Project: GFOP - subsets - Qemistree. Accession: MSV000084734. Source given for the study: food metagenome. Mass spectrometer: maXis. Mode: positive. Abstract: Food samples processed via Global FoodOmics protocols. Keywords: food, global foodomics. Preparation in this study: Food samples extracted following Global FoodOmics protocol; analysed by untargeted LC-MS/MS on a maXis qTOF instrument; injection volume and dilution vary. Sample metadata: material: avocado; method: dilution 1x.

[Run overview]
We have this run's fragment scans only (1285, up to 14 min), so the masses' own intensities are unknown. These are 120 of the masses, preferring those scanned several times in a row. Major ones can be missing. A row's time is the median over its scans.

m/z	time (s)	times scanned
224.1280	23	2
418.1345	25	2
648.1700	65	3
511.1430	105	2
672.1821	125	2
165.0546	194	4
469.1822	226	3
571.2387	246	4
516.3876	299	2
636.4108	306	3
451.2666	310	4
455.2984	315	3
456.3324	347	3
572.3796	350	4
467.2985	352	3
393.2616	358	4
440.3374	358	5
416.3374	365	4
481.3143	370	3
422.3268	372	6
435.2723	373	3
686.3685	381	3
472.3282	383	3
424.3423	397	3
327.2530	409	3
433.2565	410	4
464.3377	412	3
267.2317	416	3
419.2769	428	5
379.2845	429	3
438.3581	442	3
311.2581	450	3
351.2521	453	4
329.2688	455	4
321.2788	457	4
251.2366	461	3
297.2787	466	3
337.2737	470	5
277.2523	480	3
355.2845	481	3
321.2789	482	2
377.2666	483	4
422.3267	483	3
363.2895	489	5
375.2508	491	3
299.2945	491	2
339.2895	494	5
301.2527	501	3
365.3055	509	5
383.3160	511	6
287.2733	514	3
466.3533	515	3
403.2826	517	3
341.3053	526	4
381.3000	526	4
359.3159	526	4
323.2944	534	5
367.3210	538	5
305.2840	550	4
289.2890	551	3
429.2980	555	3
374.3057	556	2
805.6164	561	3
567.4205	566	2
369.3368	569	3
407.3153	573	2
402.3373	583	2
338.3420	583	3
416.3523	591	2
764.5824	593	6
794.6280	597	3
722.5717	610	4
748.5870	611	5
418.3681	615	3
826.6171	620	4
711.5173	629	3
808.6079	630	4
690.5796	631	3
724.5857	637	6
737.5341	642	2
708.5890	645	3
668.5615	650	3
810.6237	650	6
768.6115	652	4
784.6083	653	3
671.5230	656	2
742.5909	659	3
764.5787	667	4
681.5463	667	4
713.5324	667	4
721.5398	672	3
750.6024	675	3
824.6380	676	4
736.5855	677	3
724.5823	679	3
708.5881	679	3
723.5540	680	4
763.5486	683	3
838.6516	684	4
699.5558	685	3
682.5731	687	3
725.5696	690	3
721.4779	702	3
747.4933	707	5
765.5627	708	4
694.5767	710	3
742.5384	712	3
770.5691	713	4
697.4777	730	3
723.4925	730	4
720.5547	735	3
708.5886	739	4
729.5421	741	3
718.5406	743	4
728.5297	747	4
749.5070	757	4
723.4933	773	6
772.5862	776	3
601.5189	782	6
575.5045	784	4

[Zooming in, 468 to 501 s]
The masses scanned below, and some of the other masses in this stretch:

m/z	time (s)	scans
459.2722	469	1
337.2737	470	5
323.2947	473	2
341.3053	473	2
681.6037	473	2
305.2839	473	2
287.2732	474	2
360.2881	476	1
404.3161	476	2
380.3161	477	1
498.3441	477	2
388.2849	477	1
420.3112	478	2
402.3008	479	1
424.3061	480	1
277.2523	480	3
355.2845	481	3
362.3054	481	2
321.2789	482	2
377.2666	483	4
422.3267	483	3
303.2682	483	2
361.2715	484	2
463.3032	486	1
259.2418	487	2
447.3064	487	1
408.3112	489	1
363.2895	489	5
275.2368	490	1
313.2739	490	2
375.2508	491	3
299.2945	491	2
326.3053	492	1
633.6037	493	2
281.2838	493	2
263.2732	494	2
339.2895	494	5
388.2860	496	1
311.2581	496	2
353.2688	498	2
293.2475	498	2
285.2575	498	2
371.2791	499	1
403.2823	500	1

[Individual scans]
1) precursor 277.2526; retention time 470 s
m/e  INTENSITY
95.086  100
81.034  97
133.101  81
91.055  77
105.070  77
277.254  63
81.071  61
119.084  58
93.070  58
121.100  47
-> Composition C19H33O+; not identified further.
Fragment ions: 81.034 C5H5O+; 81.071 C6H9+; 91.055 C7H7+; 93.070 C7H9+; 95.086 C7H11+; 105.070 C8H9+; 133.101 C10H13+; 277.254 C19H33O+ (precursor)

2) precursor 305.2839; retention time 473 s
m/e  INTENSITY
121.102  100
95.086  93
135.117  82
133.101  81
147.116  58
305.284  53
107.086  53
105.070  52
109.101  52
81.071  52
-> Composition C21H37O+; not identified further.
Fragment ions: 81.071 C6H9+; 95.086 C7H11+; 105.070 C8H9+; 107.086 C8H11+; 109.101 C8H13+; 133.101 C10H13+; 147.116 C11H15+; 305.284 C21H37O+ (precursor)

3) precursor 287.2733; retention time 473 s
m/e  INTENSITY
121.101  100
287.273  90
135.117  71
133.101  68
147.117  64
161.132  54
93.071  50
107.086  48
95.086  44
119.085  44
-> Composition C21H35+; not identified further.
Fragment ions: 93.071 C7H9+; 95.086 C7H11+; 107.086 C8H11+; 119.085 C9H11+; 133.101 C10H13+; 147.117 C11H15+; 161.132 C12H17+; 287.273 C21H35+ (precursor)

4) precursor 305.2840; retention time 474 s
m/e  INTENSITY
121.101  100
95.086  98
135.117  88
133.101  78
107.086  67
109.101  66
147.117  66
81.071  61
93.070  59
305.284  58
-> Composition C21H37O+; not identified further.
Fragment ions: 81.071 C6H9+; 93.070 C7H9+; 95.086 C7H11+; 107.086 C8H11+; 109.101 C8H13+; 133.101 C10H13+; 147.117 C11H15+; 305.284 C21H37O+ (precursor)

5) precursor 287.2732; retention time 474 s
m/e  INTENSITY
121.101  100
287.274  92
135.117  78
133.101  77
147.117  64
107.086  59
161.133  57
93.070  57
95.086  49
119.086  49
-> Composition C21H35+; not identified further.
Fragment ions: 93.070 C7H9+; 95.086 C7H11+; 107.086 C8H11+; 119.086 C9H11+; 133.101 C10H13+; 147.117 C11H15+; 161.133 C12H17+; 287.274 C21H35+ (precursor)

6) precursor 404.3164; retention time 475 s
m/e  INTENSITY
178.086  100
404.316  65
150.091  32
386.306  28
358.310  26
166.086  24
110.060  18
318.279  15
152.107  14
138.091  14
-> Tentative composition C25H42NO3+.
Fragment ions: 110.060 C6H8NO+; 138.091 C8H12NO+; 150.091 C9H12NO+; 152.107 C9H14NO+; 166.086 C9H12NO2+; 178.086 C10H12NO2+; 318.279 C21H36NO+; 358.310 C24H40NO+; 386.306 C25H40NO2+; 404.316 C25H42NO3+ (precursor)

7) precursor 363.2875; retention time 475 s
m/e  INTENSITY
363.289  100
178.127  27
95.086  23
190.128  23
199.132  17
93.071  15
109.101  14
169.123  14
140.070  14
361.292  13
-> Composition C21H40NaO3+; not identified further. Another ion of the same compound would help confirm this.

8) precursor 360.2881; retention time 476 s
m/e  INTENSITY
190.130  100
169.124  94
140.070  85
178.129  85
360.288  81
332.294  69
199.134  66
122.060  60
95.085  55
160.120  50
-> Losses from the precursor: CO to 332.294. Low-mass fragments fit 95.085 C7H11+.

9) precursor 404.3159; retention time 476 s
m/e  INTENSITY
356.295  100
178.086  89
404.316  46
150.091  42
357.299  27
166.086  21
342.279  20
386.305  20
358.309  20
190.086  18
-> Composition C25H42NO3+; not identified further.
Fragment ions: 150.091 C9H12NO+; 166.086 C9H12NO2+; 178.086 C10H12NO2+; 190.086 C11H12NO2+; 342.279 C23H36NO+; 356.295 C24H38NO+; 386.305 C25H40NO2+; 404.316 C25H42NO3+ (precursor)

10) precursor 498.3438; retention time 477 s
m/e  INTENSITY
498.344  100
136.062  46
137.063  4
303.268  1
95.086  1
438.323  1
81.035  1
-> Tentative composition C28H44N5O3+.
Fragment ions: 136.062 C5H6N5+; 498.344 C28H44N5O3+ (precursor)

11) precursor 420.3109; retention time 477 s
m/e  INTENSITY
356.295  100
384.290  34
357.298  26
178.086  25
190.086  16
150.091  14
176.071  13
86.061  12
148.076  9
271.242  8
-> Likely formula C25H41NO4 ([M+H]+, ion C25H42NO4+).
Fragment ions: 86.061 C4H8NO+; 148.076 C9H10NO+; 150.091 C9H12NO+; 176.071 C10H10NO2+; 178.086 C10H12NO2+; 190.086 C11H12NO2+; 271.242 C20H31+; 356.295 C24H38NO+; 384.290 C25H38NO2+

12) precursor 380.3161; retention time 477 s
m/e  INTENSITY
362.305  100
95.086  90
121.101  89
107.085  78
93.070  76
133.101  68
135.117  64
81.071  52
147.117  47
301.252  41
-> Likely formula C23H41NO3 ([M+H]+, ion C23H42NO3+).
Fragment ions: 93.070 C7H9+; 95.086 C7H11+; 107.085 C8H11+; 133.101 C10H13+; 147.117 C11H15+; 362.305 C23H40NO2+

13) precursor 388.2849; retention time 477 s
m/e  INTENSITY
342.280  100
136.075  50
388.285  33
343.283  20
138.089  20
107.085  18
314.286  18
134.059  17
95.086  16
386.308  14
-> Likely formula C24H37NO3 ([M+H]+, ion C24H38NO3+).
Fragment ions: 95.086 C7H11+; 136.075 C8H10NO+; 342.280 C23H36NO+; 388.285 C24H38NO3+ (precursor)

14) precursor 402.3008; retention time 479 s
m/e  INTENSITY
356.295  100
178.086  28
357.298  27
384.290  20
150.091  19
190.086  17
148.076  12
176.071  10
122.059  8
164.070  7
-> Appears at about the same time as scan 11, and the two masses fit one molecule, C25H41NO4, as [M+H]+ there and [M+H-H2O]+ here. That would make the ion C25H40NO3+.
Fragment ions: 122.059 C7H8NO+; 148.076 C9H10NO+; 150.091 C9H12NO+; 164.070 C9H10NO2+; 176.071 C10H10NO2+; 178.086 C10H12NO2+; 190.086 C11H12NO2+; 356.295 C24H38NO+; 384.290 C25H38NO2+

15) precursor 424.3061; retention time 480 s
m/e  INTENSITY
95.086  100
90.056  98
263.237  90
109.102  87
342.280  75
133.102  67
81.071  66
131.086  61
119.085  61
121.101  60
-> Likely formula C24H41NO5 ([M+H]+, ion C24H42NO5+).
Fragment ions: 81.071 C6H9+; 90.056 C3H8NO2+; 95.086 C7H11+; 109.102 C8H13+; 119.085 C9H11+; 131.086 C10H11+; 133.102 C10H13+; 263.237 C18H31O+; 342.280 C23H36NO+

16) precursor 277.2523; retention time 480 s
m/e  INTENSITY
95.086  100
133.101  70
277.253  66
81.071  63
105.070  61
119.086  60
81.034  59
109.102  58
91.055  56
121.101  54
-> Composition C19H33O+; not identified further.
Fragment ions: 81.034 C5H5O+; 81.071 C6H9+; 95.086 C7H11+; 105.070 C8H9+; 109.102 C8H13+; 119.086 C9H11+; 133.101 C10H13+; 277.253 C19H33O+ (precursor)

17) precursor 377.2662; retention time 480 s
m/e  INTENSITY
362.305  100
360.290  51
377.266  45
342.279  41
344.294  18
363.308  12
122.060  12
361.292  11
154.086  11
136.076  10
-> Composition C21H38NaO4+; not identified further. Another ion of the same compound would help confirm this. Some main peaks are unassigned, so the spectrum may be mixed.

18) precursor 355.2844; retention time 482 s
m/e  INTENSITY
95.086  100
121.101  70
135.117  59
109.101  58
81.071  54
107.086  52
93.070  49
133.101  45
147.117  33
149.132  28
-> Likely formula C21H38O4 ([M+H]+, ion C21H39O4+).
Fragment ions: 81.071 C6H9+; 93.070 C7H9+; 95.086 C7H11+; 107.086 C8H11+; 109.101 C8H13+; 133.101 C10H13+; 147.117 C11H15+; 149.132 C11H17+

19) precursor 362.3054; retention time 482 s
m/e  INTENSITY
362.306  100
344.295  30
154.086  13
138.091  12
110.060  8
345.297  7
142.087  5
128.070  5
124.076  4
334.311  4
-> Composition C23H40NO2+; not identified further.
Fragment ions: 110.060 C6H8NO+; 124.076 C7H10NO+; 128.070 C6H10NO2+; 138.091 C8H12NO+; 142.087 C7H12NO2+; 154.086 C8H12NO2+; 334.311 C22H40NO+; 344.295 C23H38NO+; 362.306 C23H40NO2+ (precursor)

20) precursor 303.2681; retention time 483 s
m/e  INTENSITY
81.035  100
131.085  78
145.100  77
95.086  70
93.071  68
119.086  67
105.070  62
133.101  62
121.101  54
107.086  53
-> Composition C21H35O+; not identified further.
Fragment ions: 93.071 C7H9+; 95.086 C7H11+; 105.070 C8H9+; 107.086 C8H11+; 119.086 C9H11+; 131.085 C10H11+; 133.101 C10H13+
Chance of each structure for C21H34O [M+H]+: 2-[(8Z,11Z)-heptadeca-8,11-dienyl]furan, CCCCCC=CCC=CCCCCCCCc1ccco1, p=0.11; other, p=0.89

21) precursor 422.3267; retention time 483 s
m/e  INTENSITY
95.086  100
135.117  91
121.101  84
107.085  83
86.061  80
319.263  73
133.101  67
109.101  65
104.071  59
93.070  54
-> Composition C25H44NO4+; not identified further.
Fragment ions: 86.061 C4H8NO+; 93.070 C7H9+; 95.086 C7H11+; 104.071 C4H10NO2+; 107.085 C8H11+; 109.101 C8H13+; 133.101 C10H13+; 319.263 C21H35O2+

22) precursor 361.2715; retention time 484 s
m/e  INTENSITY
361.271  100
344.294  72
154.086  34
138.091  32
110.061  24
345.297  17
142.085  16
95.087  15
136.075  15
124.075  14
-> Composition C21H38NaO3+; not identified further. Another ion of the same compound would help confirm this. Some main peaks are unassigned, so the spectrum may be mixed.

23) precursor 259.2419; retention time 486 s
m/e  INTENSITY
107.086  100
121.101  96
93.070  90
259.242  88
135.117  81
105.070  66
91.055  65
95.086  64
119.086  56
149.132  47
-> Composition C19H31+; not identified further.
Fragment ions: 91.055 C7H7+; 93.070 C7H9+; 95.086 C7H11+; 105.070 C8H9+; 107.086 C8H11+; 119.086 C9H11+; 149.132 C11H17+; 259.242 C19H31+ (precursor)

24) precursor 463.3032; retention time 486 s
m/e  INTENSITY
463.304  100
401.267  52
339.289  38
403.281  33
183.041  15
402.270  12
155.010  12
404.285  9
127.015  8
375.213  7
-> Likely formula C25H44O6 ([M+Na]+, ion C25H44NaO6+).
Fragment ions: 339.289 C21H39O3+; 401.267 C23H38NaO4+; 403.281 C23H40NaO4+; 463.304 C25H44NaO6+ (precursor)

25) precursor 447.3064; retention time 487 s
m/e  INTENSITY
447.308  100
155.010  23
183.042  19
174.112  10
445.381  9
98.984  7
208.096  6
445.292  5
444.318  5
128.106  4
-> Low-mass fragments fit 174.112 C8H16NO3+.

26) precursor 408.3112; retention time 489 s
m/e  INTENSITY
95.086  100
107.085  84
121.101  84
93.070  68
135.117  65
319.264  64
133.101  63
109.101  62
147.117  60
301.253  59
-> Composition C24H42NO4+; not identified further.
Fragment ions: 93.070 C7H9+; 95.086 C7H11+; 107.085 C8H11+; 109.101 C8H13+; 133.101 C10H13+; 147.117 C11H15+; 301.253 C21H33O+; 319.264 C21H35O2+

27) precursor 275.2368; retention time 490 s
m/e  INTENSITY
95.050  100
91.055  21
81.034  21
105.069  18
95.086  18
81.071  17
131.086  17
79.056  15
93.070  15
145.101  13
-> Composition C19H31O+; not identified further.
Fragment ions: 81.034 C5H5O+; 81.071 C6H9+; 91.055 C7H7+; 93.070 C7H9+; 95.050 C6H7O+; 95.086 C7H11+; 105.069 C8H9+; 131.086 C10H11+; 145.101 C11H13+

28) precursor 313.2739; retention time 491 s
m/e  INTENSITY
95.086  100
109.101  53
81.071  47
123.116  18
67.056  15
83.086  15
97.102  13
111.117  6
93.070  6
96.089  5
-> Likely formula C19H36O3 ([M+H]+, ion C19H37O3+).
Fragment ions: 81.071 C6H9+; 83.086 C6H11+; 93.070 C7H9+; 95.086 C7H11+; 97.102 C7H13+; 109.101 C8H13+; 111.117 C8H15+; 123.116 C9H15+

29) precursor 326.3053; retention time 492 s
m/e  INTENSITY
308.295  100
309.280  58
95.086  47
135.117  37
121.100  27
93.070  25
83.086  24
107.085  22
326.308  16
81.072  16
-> Tentatively the lipid NAE 18:1 (C20H39NO2, [M+H]+).
Fragment ions: 83.086 C6H11+; 93.070 C7H9+; 95.086 C7H11+; 107.085 C8H11+; 308.295 C20H38NO+; 309.280 C20H37O2+; 326.308 C20H40NO2+ (precursor)

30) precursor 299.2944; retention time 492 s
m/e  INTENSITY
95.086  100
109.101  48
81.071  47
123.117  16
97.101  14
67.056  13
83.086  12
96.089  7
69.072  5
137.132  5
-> Likely formula C19H38O2 ([M+H]+, ion C19H39O2+).
Fragment ions: 81.071 C6H9+; 83.086 C6H11+; 95.086 C7H11+; 97.101 C7H13+; 109.101 C8H13+; 123.117 C9H15+; 137.132 C10H17+
Chance of each structure for C19H38O2 [M+H]+: 10-hydroxynonadecan-2-one, CCCCCCCCCC(O)CCCCCCCC(C)=O, p=0.11; 11-hydroxynonadecan-2-one, CCCCCCCCC(O)CCCCCCCCC(C)=O, p=0.03; other, p=0.86

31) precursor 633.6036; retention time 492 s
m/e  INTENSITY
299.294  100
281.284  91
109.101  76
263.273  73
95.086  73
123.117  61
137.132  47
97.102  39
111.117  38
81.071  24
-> Formula candidates: C39H77N4O2+, score 0.14. Low-mass fragments fit 137.132 C10H17+, 123.117 C9H15+, 111.117 C8H15+, 109.101 C8H13+, 97.102 C7H13+, 95.086 C7H11+.

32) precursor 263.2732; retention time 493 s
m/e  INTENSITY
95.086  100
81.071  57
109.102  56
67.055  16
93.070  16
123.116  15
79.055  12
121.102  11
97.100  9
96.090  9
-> Elutes with scan 30, and the two masses fit one molecule, C19H38O2, as [M+H]+ there and [M+H-2H2O]+ here. So this ion is probably C19H35+.
Fragment ions: 67.055 C5H7+; 79.055 C6H7+; 81.071 C6H9+; 93.070 C7H9+; 95.086 C7H11+; 97.100 C7H13+; 109.102 C8H13+; 123.116 C9H15+

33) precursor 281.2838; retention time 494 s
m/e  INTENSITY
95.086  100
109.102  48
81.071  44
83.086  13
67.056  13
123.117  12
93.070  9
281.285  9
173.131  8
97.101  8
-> Comes out with scan 30, and the two masses fit one molecule, C19H38O2, as [M+H]+ there and [M+H-H2O]+ here. The ion is then C19H37O+.
Fragment ions: 81.071 C6H9+; 83.086 C6H11+; 93.070 C7H9+; 95.086 C7H11+; 97.101 C7H13+; 109.102 C8H13+; 123.117 C9H15+; 281.285 C19H37O+ (precursor)

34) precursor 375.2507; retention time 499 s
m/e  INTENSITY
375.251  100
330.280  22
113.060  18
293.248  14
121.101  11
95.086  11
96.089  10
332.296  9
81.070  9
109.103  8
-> Tentative composition C21H36NaO4+. A better scan would help confirm this.

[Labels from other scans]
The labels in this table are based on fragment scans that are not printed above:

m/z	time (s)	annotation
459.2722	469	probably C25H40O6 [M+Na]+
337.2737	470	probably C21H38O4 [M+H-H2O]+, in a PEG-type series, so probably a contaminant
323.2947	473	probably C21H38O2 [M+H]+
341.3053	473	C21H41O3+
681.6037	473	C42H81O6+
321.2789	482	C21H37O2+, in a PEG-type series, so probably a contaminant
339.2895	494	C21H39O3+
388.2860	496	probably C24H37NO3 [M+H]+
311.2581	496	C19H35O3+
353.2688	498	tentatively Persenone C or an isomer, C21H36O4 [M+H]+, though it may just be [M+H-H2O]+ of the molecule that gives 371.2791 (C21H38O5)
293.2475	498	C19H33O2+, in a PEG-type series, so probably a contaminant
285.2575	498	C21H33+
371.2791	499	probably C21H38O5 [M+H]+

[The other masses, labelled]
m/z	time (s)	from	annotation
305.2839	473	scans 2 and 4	C21H37O+
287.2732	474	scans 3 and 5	C21H35+
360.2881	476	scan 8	not assigned
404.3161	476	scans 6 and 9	tentatively C25H42NO3+
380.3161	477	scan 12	probably C23H41NO3 [M+H]+
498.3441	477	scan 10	tentatively C28H44N5O3+
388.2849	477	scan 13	probably C24H37NO3 [M+H]+
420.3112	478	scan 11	probably C25H41NO4 [M+H]+
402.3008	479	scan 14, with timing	probably [M+H-H2O]+ of the molecule that gives 420.3112 (C25H41NO4)
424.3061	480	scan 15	probably C24H41NO5 [M+H]+
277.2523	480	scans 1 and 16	C19H33O+, in a PEG-type series, so probably a contaminant
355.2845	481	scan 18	probably C21H38O4 [M+H]+
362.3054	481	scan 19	C23H40NO2+
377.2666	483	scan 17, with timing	probably [M+Na]+ of the molecule that gives 355.2845 (C21H38O4)
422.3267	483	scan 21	C25H44NO4+
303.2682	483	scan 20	C21H35O+
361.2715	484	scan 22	probably C21H38NaO3+ (the spectrum may be mixed)
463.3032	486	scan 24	probably C25H44O6 [M+Na]+
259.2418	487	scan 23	C19H31+
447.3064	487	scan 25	not assigned
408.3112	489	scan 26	C24H42NO4+
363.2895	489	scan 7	probably C21H40NaO3+
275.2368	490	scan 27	C19H31O+
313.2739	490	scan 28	probably C19H36O3 [M+H]+
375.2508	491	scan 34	tentatively C21H36NaO4+
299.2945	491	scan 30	probably C19H38O2 [M+H]+
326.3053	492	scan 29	tentatively NAE 18:1, C20H39NO2 [M+H]+
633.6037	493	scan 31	not assigned
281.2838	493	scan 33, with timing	probably [M+H-H2O]+ of the molecule that gives 299.2945 (C19H38O2)
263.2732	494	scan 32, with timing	probably [M+H-2H2O]+ of the molecule that gives 299.2945 (C19H38O2)
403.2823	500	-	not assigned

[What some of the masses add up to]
- At 478 s, 2 masses probably come from one molecule, C25H41NO4: 420.3112 [M+H]+ and 402.3008 [M+H-H2O]+.
- At 481 s, 2 masses probably come from one molecule, C21H38O4: 355.2845 [M+H]+ and 377.2666 [M+Na]+.
- At 491 s, 3 masses probably come from one molecule, C19H38O2: 299.2945 [M+H]+, 281.2838 [M+H-H2O]+ and 263.2732 [M+H-2H2O]+.